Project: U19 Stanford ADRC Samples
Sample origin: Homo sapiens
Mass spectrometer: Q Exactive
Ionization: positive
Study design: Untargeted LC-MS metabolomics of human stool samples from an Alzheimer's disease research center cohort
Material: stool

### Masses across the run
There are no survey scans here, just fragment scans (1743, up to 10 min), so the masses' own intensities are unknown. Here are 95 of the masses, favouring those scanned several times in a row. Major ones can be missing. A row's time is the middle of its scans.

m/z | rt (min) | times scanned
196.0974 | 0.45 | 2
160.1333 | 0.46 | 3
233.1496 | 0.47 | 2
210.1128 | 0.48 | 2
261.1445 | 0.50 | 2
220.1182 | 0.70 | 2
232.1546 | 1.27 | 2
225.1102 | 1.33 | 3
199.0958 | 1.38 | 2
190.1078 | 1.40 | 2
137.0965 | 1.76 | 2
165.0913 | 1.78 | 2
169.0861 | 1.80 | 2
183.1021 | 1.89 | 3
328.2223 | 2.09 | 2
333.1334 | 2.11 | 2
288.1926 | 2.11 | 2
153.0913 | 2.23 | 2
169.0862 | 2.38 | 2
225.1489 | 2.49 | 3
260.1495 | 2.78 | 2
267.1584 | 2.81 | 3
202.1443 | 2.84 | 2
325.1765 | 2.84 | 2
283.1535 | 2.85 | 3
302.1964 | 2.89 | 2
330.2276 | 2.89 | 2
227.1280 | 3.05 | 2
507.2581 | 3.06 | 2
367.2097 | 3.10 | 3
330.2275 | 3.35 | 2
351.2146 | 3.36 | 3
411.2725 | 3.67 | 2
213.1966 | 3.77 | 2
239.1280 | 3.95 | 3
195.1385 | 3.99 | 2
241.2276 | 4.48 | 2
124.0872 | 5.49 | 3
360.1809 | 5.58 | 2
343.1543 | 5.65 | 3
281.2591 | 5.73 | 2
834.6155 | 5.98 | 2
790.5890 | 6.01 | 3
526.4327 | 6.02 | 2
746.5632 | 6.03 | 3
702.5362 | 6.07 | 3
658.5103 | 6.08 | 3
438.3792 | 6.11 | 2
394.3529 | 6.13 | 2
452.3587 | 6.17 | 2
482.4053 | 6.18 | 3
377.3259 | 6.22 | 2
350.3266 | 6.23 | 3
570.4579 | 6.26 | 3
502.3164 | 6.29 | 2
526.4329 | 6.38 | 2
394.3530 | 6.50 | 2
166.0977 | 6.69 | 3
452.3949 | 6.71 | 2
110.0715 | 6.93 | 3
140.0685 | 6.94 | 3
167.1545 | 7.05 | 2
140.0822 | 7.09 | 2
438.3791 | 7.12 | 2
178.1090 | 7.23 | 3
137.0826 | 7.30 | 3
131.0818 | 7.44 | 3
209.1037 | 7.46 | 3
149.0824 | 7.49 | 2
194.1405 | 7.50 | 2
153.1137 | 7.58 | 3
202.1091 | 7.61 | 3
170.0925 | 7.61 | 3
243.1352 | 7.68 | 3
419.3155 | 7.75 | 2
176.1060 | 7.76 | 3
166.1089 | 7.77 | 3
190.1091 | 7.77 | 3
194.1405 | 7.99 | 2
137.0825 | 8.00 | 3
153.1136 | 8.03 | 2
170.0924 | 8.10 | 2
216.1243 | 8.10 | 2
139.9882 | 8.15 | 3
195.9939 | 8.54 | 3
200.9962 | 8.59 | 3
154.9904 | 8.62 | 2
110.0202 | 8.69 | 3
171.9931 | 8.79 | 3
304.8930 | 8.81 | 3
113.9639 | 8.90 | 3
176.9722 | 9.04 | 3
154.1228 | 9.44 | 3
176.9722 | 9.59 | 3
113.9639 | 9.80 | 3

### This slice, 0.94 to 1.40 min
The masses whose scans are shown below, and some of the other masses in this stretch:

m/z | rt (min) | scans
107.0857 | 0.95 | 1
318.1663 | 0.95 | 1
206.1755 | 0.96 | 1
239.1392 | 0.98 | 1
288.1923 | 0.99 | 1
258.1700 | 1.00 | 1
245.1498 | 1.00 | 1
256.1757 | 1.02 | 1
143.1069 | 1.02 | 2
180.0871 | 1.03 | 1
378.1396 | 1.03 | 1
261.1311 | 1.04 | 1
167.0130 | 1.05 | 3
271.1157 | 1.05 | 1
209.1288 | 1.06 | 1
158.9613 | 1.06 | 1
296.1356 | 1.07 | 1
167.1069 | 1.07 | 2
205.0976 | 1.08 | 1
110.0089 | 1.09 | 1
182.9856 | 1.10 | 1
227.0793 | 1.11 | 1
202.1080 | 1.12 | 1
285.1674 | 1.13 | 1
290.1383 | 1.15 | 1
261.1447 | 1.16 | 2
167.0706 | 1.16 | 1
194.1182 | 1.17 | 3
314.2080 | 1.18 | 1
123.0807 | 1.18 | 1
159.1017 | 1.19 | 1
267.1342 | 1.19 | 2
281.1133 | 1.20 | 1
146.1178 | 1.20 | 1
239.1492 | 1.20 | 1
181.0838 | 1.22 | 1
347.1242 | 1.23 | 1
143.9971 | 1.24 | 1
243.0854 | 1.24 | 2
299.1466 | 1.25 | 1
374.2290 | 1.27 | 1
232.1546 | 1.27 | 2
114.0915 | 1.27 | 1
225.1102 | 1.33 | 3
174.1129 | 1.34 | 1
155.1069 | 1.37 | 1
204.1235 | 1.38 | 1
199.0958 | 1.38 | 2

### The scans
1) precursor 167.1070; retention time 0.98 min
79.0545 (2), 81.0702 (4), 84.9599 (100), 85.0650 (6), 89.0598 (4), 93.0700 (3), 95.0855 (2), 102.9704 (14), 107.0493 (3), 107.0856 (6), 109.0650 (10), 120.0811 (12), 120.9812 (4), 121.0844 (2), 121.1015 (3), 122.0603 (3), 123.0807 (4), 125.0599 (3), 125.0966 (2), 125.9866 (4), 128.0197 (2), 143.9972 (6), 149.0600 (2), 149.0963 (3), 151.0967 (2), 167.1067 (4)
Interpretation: By mass alone: 120.0811 C8H10N+, 109.0650 C7H9O+, 107.0856 C8H11+, 85.0650 C5H9O+.

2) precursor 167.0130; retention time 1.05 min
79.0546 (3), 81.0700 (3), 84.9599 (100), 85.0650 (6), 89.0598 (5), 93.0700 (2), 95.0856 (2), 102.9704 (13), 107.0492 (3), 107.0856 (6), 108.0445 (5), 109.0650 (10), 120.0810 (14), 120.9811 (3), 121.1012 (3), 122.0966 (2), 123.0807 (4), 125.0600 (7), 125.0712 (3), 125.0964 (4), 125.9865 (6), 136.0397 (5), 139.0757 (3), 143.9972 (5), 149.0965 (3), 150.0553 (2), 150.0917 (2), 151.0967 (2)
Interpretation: Reads as calcium adduct ion (CaC5H7N2O2+). (p = 0.54)

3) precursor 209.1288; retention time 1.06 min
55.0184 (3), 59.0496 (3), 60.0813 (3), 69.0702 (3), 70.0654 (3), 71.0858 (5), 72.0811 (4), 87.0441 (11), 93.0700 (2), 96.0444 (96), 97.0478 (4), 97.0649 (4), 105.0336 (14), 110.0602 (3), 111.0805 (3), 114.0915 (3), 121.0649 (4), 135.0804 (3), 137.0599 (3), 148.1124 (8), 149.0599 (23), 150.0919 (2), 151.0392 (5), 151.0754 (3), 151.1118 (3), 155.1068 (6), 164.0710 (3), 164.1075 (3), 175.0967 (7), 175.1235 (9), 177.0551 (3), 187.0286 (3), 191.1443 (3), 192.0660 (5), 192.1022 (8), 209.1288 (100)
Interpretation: The ion is C11H17N2O2+. (p = 0.93).
Annotated peaks: 71.0858 C5H11+; 72.0811 C4H10N+; 87.0441 C4H7O2+; 96.0444 C5H6NO+; 97.0649 C6H9O+; 105.0336 C7H5O+; 121.0649 C8H9O+ (C3H8N2O lost); 148.1124 C10H14N+ (CH3NO2 lost); 149.0599 C9H9O2+ (C2H8N2 lost); 155.1068 C9H15O2+ (C2H2N2 lost); 192.1022 C11H14NO2+ (NH3 lost); 209.1288 precursor

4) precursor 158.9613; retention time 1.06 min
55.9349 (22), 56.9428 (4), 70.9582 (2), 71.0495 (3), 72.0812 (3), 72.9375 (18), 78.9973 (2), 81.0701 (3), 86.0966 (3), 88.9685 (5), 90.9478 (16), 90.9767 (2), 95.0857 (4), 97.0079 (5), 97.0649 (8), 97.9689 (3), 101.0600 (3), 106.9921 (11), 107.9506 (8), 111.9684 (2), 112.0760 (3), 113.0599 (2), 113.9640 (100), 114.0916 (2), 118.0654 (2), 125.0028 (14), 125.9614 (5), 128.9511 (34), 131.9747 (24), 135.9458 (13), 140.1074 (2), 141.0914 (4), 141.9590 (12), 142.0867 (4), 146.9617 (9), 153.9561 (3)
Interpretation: Likely salt cluster ion. (p = 0.80)

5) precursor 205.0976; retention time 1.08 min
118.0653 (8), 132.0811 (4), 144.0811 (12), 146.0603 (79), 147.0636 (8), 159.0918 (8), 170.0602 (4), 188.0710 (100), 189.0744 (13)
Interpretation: [M+H]+, C11H12N2O2, NC(Cc1c[nH]c2ccccc12)C(=O)O, Tryptophan [level 2] The spectrum does not separate it from O=C(O)CNCc1c[nH]c2ccccc12. Class: Indoles and derivatives.
Annotated peaks: 118.0653 C8H8N+ (C3H5NO2 lost); 132.0811 C9H10N+ (C2H3NO2 lost); 144.0811 C10H10N+ (CH3NO2 lost); 146.0603 C9H8NO+ (C2H5NO lost); 159.0918 C10H11N2+ (CH2O2 lost); 170.0602 C11H8NO+ (H2O + NH3 lost); 188.0710 C11H10NO2+ (NH3 lost)

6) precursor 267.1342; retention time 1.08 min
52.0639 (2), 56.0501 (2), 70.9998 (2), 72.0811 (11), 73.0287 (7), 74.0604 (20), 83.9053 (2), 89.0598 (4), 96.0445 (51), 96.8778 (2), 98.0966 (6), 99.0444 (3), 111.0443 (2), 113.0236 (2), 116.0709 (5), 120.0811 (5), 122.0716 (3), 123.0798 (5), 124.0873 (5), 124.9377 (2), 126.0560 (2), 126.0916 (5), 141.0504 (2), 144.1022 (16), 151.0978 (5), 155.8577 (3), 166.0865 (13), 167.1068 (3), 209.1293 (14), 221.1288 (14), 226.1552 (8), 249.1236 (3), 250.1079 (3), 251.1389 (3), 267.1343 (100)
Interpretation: Likely formula C13H18N2O4 ([M+H]+, ion C13H19N2O4+). (p = 0.85). Class: Carboxylic acids and derivatives.
Annotated peaks: 72.0811 C4H10N+; 73.0287 C3H5O2+; 74.0604 C3H8NO+; 89.0598 C4H9O2+; 96.0445 C5H6NO+; 98.0966 C6H12N+; 99.0444 C5H7O2+; 111.0443 C6H7O2+; 113.0236 C5H5O3+; 116.0709 C5H10NO2+; 120.0811 C8H10N+; 123.0798 C8H11O+; 126.0560 C6H8NO2+; 126.0916 C7H12NO+; 144.1022 C7H14NO2+; 166.0865 C9H12NO2+; 167.1068 C10H15O2+; 209.1293 C11H17N2O2+ (C2H2O2 lost); 221.1288 C12H17N2O2+ (CH2O2 lost); 249.1236 C13H17N2O3+ (H2O lost); 250.1079 C13H16NO4+ (NH3 lost); 267.1343 precursor

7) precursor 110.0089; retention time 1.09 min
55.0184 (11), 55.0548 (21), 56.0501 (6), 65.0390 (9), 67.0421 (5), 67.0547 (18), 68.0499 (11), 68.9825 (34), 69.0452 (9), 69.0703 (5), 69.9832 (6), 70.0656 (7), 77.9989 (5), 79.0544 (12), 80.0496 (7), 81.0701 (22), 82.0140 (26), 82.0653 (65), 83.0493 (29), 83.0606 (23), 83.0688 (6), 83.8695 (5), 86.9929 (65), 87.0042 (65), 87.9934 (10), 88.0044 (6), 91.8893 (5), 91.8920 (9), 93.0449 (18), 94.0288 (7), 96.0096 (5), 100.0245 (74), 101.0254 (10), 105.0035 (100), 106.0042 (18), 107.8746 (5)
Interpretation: Reads as magnesium adduct ion (MgC3H4NO2+). (p = 0.79)

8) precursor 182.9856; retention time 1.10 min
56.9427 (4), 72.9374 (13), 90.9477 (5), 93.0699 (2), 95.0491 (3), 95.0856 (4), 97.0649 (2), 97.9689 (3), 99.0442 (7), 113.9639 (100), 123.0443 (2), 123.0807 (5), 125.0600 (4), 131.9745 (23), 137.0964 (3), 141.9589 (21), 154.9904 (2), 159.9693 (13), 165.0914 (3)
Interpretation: Likely inorganic or metal-containing ion. (p = 0.80)

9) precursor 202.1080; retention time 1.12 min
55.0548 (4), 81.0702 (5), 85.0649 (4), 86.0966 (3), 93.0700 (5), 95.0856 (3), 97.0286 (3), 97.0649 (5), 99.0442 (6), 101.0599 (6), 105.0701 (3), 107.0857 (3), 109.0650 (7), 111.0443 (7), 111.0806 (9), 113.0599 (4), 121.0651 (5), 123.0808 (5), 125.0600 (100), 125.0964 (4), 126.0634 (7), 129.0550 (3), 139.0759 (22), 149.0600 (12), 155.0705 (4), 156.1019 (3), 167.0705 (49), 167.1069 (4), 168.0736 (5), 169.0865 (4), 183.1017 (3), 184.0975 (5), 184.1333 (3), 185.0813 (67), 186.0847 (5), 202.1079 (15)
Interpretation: Likely formula C9H12O4 ([M+NH4]+, ion C9H16NO4+). (p = 0.94).
Annotated peaks: 81.0702 C6H9+; 85.0649 C5H9O+; 93.0700 C7H9+; 97.0649 C6H9O+; 99.0442 C5H7O2+; 101.0599 C5H9O2+; 109.0650 C7H9O+ (C2H7NO3 lost); 111.0443 C6H7O2+ (C3H9NO2 lost); 111.0806 C7H11O+ (C2H5NO3 lost); 121.0651 C8H9O+; 123.0808 C8H11O+ (CH5NO3 lost); 125.0600 C7H9O2+ (C2H7NO2 lost); 139.0759 C8H11O2+ (CH5NO2 lost); 149.0600 C9H9O2+ (2 H2O + NH3 lost); 155.0705 C8H11O3+ (CH5NO lost); 167.0705 C9H11O3+ (H2O + NH3 lost); 184.0975 C9H14NO3+ (H2O lost); 185.0813 C9H13O4+ (NH3 lost); 202.1079 precursor
Candidates for C9H12O4 [M+NH4]+, with the chance of each: 0.04 CC1(C2CCC(=O)O2)CCC(=O)O1 (in silico); 0.04 Buergerinin G, CC12CC3OC(=O)CC3(CCO1)O2; 0.03 3-(3-acetyl-2-oxooxolan-3-yl)propanal, CC(=O)C1(CCC=O)CCOC1=O; 0.89 other

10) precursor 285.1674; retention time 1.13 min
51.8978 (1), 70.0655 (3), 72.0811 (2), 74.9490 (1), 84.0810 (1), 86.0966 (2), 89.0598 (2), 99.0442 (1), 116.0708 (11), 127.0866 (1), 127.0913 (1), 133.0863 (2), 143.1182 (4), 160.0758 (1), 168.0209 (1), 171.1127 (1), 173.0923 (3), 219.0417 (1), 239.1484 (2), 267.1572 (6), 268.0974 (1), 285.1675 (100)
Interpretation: Formula C11H20N6O3 ([M+H]+), rings plus double bonds: 5. No structure assigned.
Annotated peaks: 70.0655 C4H8N+; 72.0811 C4H10N+; 84.0810 C5H10N+; 86.0966 C5H12N+; 99.0442 C5H7O2+; 116.0708 C5H10NO2+; 127.0866 C6H11N2O+; 143.1182 C7H15N2O+; 171.1127 C8H15N2O2+; 173.0923 C7H13N2O3+; 267.1572 C11H19N6O2+ (H2O lost); 285.1675 precursor

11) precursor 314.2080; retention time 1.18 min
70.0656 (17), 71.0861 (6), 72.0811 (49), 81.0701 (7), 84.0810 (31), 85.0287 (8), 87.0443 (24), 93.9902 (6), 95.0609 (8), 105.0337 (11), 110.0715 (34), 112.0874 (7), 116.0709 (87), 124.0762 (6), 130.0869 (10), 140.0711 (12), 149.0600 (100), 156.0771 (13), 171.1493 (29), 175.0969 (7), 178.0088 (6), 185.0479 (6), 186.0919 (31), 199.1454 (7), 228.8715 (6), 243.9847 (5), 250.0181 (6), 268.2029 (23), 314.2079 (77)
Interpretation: Likely formula C15H27N3O4 ([M+H]+, ion C15H28N3O4+). (p = 0.94).
Annotated peaks: 70.0656 C4H8N+; 71.0861 C5H11+; 72.0811 C4H10N+; 81.0701 C6H9+; 84.0810 C5H10N+; 85.0287 C4H5O2+; 87.0443 C4H7O2+; 95.0609 C5H7N2+; 105.0337 C7H5O+; 110.0715 C5H8N3+; 112.0874 C5H10N3+; 116.0709 C5H10NO2+; 124.0762 C7H10NO+; 130.0869 C6H12NO2+; 140.0711 C7H10NO2+; 149.0600 C9H9O2+; 156.0771 C6H10N3O2+; 171.1493 C9H19N2O+; 175.0969 C8H15O4+; 186.0919 C12H12NO+; 199.1454 C10H19N2O2+; 268.2029 C14H26N3O2+ (CH2O2 lost); 314.2079 precursor
Candidates for C15H27N3O4 [M+H]+, with the chance of each: 0.28 Val-Val-Pro, CC(C)C(N)C(=O)NC(C(=O)N1CCCC1C(=O)O)C(C)C; 0.72 other

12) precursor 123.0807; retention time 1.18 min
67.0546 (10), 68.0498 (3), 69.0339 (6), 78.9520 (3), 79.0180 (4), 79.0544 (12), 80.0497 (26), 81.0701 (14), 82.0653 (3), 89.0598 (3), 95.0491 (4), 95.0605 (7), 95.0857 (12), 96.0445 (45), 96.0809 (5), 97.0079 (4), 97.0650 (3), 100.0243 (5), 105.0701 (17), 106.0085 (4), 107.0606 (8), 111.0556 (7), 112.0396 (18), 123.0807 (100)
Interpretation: The ion is C8H11O+. May be an in-source fragment.

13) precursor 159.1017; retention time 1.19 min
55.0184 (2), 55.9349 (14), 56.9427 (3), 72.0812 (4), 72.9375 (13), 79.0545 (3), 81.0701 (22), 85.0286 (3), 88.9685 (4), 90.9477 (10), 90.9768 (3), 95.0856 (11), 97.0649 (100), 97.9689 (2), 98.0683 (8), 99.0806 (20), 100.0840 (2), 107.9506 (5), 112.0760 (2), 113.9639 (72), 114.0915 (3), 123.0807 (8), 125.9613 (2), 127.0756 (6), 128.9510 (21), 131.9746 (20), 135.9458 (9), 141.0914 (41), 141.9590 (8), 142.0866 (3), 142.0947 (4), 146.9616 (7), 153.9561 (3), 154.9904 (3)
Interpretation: Likely formula C8H14O3 ([M+H]+, ion C8H15O3+). (p = 0.97).
Annotated peaks: 81.0701 C6H9+ (C2H6O3 lost); 95.0856 C7H11+ (CH2O2 + H2O lost); 97.0649 C6H9O+ (C2H6O2 lost); 99.0806 C6H11O+ (C2H4O2 lost); 123.0807 C8H11O+ (2 H2O lost); 127.0756 C7H11O2+ (CH4O lost); 141.0914 C8H13O2+ (H2O lost)

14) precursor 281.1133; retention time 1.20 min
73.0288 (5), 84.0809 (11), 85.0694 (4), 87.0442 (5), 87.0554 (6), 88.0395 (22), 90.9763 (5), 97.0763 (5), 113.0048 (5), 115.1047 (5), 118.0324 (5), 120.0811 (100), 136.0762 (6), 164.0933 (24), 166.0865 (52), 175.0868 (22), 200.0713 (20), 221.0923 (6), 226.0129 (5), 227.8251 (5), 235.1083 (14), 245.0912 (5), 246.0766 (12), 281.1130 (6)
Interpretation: C13H16N2O5, [M+H]+: Asp-Phe or an isomer (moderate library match). NC(CC(=O)O)C(O)=NC(Cc1ccccc1)C(=O)O. Belongs to Organic acids and derivatives / Carboxylic acids and derivatives.
Annotated peaks: 88.0395 C3H6NO2+; 120.0811 C8H10N+; 166.0865 C9H12NO2+; 175.0868 C10H11N2O+; 200.0713 C12H10NO2+; 221.0923 C11H13N2O3+ (C2H4O2 lost); 235.1083 C12H15N2O3+ (CH2O2 lost); 246.0766 C13H12NO4+ (H2O + NH3 lost); 281.1130 precursor

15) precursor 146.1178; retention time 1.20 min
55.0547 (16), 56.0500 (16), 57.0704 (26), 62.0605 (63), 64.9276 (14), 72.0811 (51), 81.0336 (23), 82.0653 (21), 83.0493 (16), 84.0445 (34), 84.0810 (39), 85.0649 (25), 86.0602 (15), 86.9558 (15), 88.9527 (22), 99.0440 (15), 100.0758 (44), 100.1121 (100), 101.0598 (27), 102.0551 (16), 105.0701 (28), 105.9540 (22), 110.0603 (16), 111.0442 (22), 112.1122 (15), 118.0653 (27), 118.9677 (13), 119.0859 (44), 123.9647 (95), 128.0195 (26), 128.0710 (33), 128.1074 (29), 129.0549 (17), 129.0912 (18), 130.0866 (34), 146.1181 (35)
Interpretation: The ion is C7H16NO2+. (p = 1.00).
Annotated peaks: 55.0547 C4H7+ (C3H9NO2 lost); 56.0500 C3H6N+ (C4H10O2 lost); 57.0704 C4H9+ (C3H7NO2 lost); 62.0605 C2H8NO+ (C5H8O lost); 72.0811 C4H10N+ (C3H6O2 lost); 82.0653 C5H8N+; 83.0493 C5H7O+; 84.0445 C4H6NO+; 84.0810 C5H10N+ (C2H6O2 lost); 85.0649 C5H9O+ (C2H7NO lost); 86.0602 C4H8NO+ (C3H8O lost); 100.0758 C5H10NO+ (C2H6O lost); 100.1121 C6H14N+ (CH2O2 lost); 101.0598 C5H9O2+ (C2H7N lost); 102.0551 C4H8NO2+ (C3H8 lost); 128.1074 C7H14NO+ (H2O lost); 129.0912 C7H13O2+ (NH3 lost); 130.0866 C6H12NO2+ (CH4 lost); 146.1181 precursor

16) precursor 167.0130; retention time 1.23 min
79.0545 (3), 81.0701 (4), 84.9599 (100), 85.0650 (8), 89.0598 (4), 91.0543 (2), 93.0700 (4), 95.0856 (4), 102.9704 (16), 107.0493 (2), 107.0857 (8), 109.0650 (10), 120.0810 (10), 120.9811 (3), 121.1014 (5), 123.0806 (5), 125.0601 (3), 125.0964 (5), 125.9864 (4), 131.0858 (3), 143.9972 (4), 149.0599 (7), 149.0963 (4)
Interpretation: Reads as calcium adduct ion (CaC5H7N2O2+). (p = 0.54)

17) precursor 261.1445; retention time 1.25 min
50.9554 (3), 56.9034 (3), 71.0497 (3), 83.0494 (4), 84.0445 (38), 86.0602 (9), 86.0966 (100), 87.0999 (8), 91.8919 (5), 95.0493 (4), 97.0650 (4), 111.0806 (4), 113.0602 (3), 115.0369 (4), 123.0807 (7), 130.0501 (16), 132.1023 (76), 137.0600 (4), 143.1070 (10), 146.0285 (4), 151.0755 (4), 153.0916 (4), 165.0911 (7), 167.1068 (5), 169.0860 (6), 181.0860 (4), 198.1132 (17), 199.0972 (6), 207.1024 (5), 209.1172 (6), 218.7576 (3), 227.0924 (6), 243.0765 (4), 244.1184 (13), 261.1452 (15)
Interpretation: C11H20N2O5, [M+H]+: gamma-Glutamylleucine or an isomer (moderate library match). CC(C)CC(NC(=O)CCC(N)C(=O)O)C(=O)O. Belongs to Carboxylic acids and derivatives.
Annotated peaks: 84.0445 C4H6NO+; 86.0602 C4H8NO+; 86.0966 C5H12N+; 130.0501 C5H8NO3+; 132.1023 C6H14NO2+; 169.0860 C9H13O3+ (C2H8N2O2 lost); 198.1132 C10H16NO3+ (CH5NO2 lost); 244.1184 C11H18NO5+ (NH3 lost); 261.1452 precursor

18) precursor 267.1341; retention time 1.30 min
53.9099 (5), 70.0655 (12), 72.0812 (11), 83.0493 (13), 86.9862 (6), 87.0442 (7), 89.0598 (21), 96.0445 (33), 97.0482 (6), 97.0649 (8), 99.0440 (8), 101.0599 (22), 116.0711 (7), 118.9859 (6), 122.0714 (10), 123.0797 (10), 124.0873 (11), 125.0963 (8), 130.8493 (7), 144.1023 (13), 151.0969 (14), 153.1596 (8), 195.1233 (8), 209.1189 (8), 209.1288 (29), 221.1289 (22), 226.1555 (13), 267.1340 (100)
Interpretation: Ion formula probably C13H19N2O4+. (p = 0.63).
Annotated peaks: 70.0655 C4H8N+; 72.0812 C4H10N+; 83.0493 C5H7O+; 87.0442 C4H7O2+; 89.0598 C4H9O2+; 96.0445 C5H6NO+; 97.0649 C6H9O+; 99.0440 C5H7O2+; 101.0599 C5H9O2+; 116.0711 C5H10NO2+; 123.0797 C8H11O+; 125.0963 C8H13O+; 144.1023 C7H14NO2+; 151.0969 C6H15O4+; 209.1288 C11H17N2O2+ (C2H2O2 lost); 221.1289 C12H17N2O2+ (CH2O2 lost); 267.1340 precursor

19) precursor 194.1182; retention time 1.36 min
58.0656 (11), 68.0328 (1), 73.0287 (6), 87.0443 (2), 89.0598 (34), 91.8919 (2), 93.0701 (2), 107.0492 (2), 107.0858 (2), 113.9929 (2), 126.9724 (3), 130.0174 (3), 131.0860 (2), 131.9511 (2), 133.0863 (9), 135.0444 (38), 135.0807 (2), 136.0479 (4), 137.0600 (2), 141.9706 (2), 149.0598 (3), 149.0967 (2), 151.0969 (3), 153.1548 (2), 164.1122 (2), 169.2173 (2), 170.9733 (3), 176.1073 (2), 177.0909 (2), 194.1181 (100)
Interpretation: Ion formula probably C11H16NO2+. (p = 0.66).
Annotated peaks: 58.0656 C3H8N+; 73.0287 C3H5O2+; 87.0443 C4H7O2+; 93.0701 C7H9+; 107.0492 C7H7O+ (C4H9NO lost); 107.0858 C8H11+ (C3H5NO2 lost); 131.0860 C10H11+ (CH5NO2 lost); 135.0444 C8H7O2+ (C3H9N lost); 135.0807 C9H11O+ (C2H5NO lost); 137.0600 C8H9O2+ (C3H7N lost); 149.0598 C9H9O2+ (C2H7N lost); 149.0967 C10H13O+ (CH3NO lost); 176.1073 C11H14NO+ (H2O lost); 177.0909 C11H13O2+ (NH3 lost); 194.1181 precursor
Candidates for C11H16NO2 [M]+, with the chance of each: 0.30 (3-carboxyphenyl)methyl-trimethylazanium, C[N+](C)(C)Cc1cccc(C(=O)O)c1; 0.05 (4-carboxyphenyl)methyl-trimethylazanium, C[N+](C)(C)Cc1ccc(C(=O)O)cc1; 0.65 other

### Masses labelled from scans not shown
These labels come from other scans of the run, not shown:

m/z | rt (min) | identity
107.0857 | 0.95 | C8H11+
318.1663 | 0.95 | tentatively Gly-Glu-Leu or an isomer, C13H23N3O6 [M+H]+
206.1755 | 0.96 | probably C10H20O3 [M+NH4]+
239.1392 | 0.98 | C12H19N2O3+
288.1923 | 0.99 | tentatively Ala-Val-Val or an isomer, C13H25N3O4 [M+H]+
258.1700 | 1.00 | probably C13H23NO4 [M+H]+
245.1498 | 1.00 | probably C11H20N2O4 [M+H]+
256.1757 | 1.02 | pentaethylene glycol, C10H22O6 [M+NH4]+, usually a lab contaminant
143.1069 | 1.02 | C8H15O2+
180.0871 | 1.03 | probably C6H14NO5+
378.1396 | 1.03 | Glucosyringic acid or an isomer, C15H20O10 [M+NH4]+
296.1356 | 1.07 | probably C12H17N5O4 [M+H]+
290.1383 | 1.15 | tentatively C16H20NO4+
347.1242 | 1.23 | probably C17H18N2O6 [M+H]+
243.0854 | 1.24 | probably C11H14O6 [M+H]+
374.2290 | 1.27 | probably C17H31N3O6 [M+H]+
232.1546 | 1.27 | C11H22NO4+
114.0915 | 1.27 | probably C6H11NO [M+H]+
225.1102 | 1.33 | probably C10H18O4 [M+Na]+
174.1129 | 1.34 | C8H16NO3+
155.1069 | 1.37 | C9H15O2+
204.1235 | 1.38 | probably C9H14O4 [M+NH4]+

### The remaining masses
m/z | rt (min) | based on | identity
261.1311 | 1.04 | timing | probably [M+Na]+ of the molecule that gives 256.1757 (pentaethylene glycol), usually a lab contaminant
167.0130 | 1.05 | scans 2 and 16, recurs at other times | probably a calcium adduct ion (perhaps background, or a peak's tail)
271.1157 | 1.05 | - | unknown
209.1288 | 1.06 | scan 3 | C11H17N2O2+
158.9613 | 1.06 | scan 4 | probably a salt cluster ion
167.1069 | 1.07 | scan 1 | unknown
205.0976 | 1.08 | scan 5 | putatively Tryptophan or an isomer, C11H12N2O2 [M+H]+
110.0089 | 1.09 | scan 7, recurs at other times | probably a magnesium adduct ion (perhaps background, or a peak's tail)
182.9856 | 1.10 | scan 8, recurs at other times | probably an inorganic or metal-containing ion (perhaps background, or a peak's tail)
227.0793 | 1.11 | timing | probably [M+Na]+ of the molecule that gives 205.0976 (putatively Tryptophan or an isomer)
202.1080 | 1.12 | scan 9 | probably C9H12O4 [M+NH4]+
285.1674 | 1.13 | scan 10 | probably C11H20N6O3 [M+H]+
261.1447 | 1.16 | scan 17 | tentatively gamma-Glutamylleucine or an isomer, C11H20N2O5 [M+H]+
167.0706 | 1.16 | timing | probably [M+H-H2O]+ of the molecule that gives 202.1080 (C9H12O4)
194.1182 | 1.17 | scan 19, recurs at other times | tentatively C11H16NO2+ (perhaps background, or a peak's tail)
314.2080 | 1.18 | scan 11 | probably C15H27N3O4 [M+H]+
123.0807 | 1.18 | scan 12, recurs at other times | probably C8H11O+ (perhaps background, or a peak's tail)
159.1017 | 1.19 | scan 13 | probably C8H14O3 [M+H]+
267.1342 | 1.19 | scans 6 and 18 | probably C13H18N2O4 [M+H]+
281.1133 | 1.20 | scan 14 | tentatively Asp-Phe or an isomer, C13H16N2O5 [M+H]+
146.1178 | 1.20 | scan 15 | C7H16NO2+
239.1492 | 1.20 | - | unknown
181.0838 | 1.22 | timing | probably [M+Na]+ of the molecule that gives 159.1017 (C8H14O3)
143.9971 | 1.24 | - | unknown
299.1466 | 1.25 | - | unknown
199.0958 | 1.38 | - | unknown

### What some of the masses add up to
- At 1.02 min, 2 masses probably come from one molecule, pentaethylene glycol (C10H22O6), usually a lab contaminant: 256.1757 [M+NH4]+ and 261.1311 [M+Na]+.
- At 1.08 min, 2 masses probably come from one molecule, putatively Tryptophan or an isomer (C11H12N2O2): 205.0976 [M+H]+ and 227.0793 [M+Na]+.
- At 1.12 min, 2 masses probably come from one molecule, C9H12O4: 202.1080 [M+NH4]+ and 167.0706 [M+H-H2O]+.
- At 1.19 min, 2 masses probably come from one molecule, C8H14O3: 159.1017 [M+H]+ and 181.0838 [M+Na]+.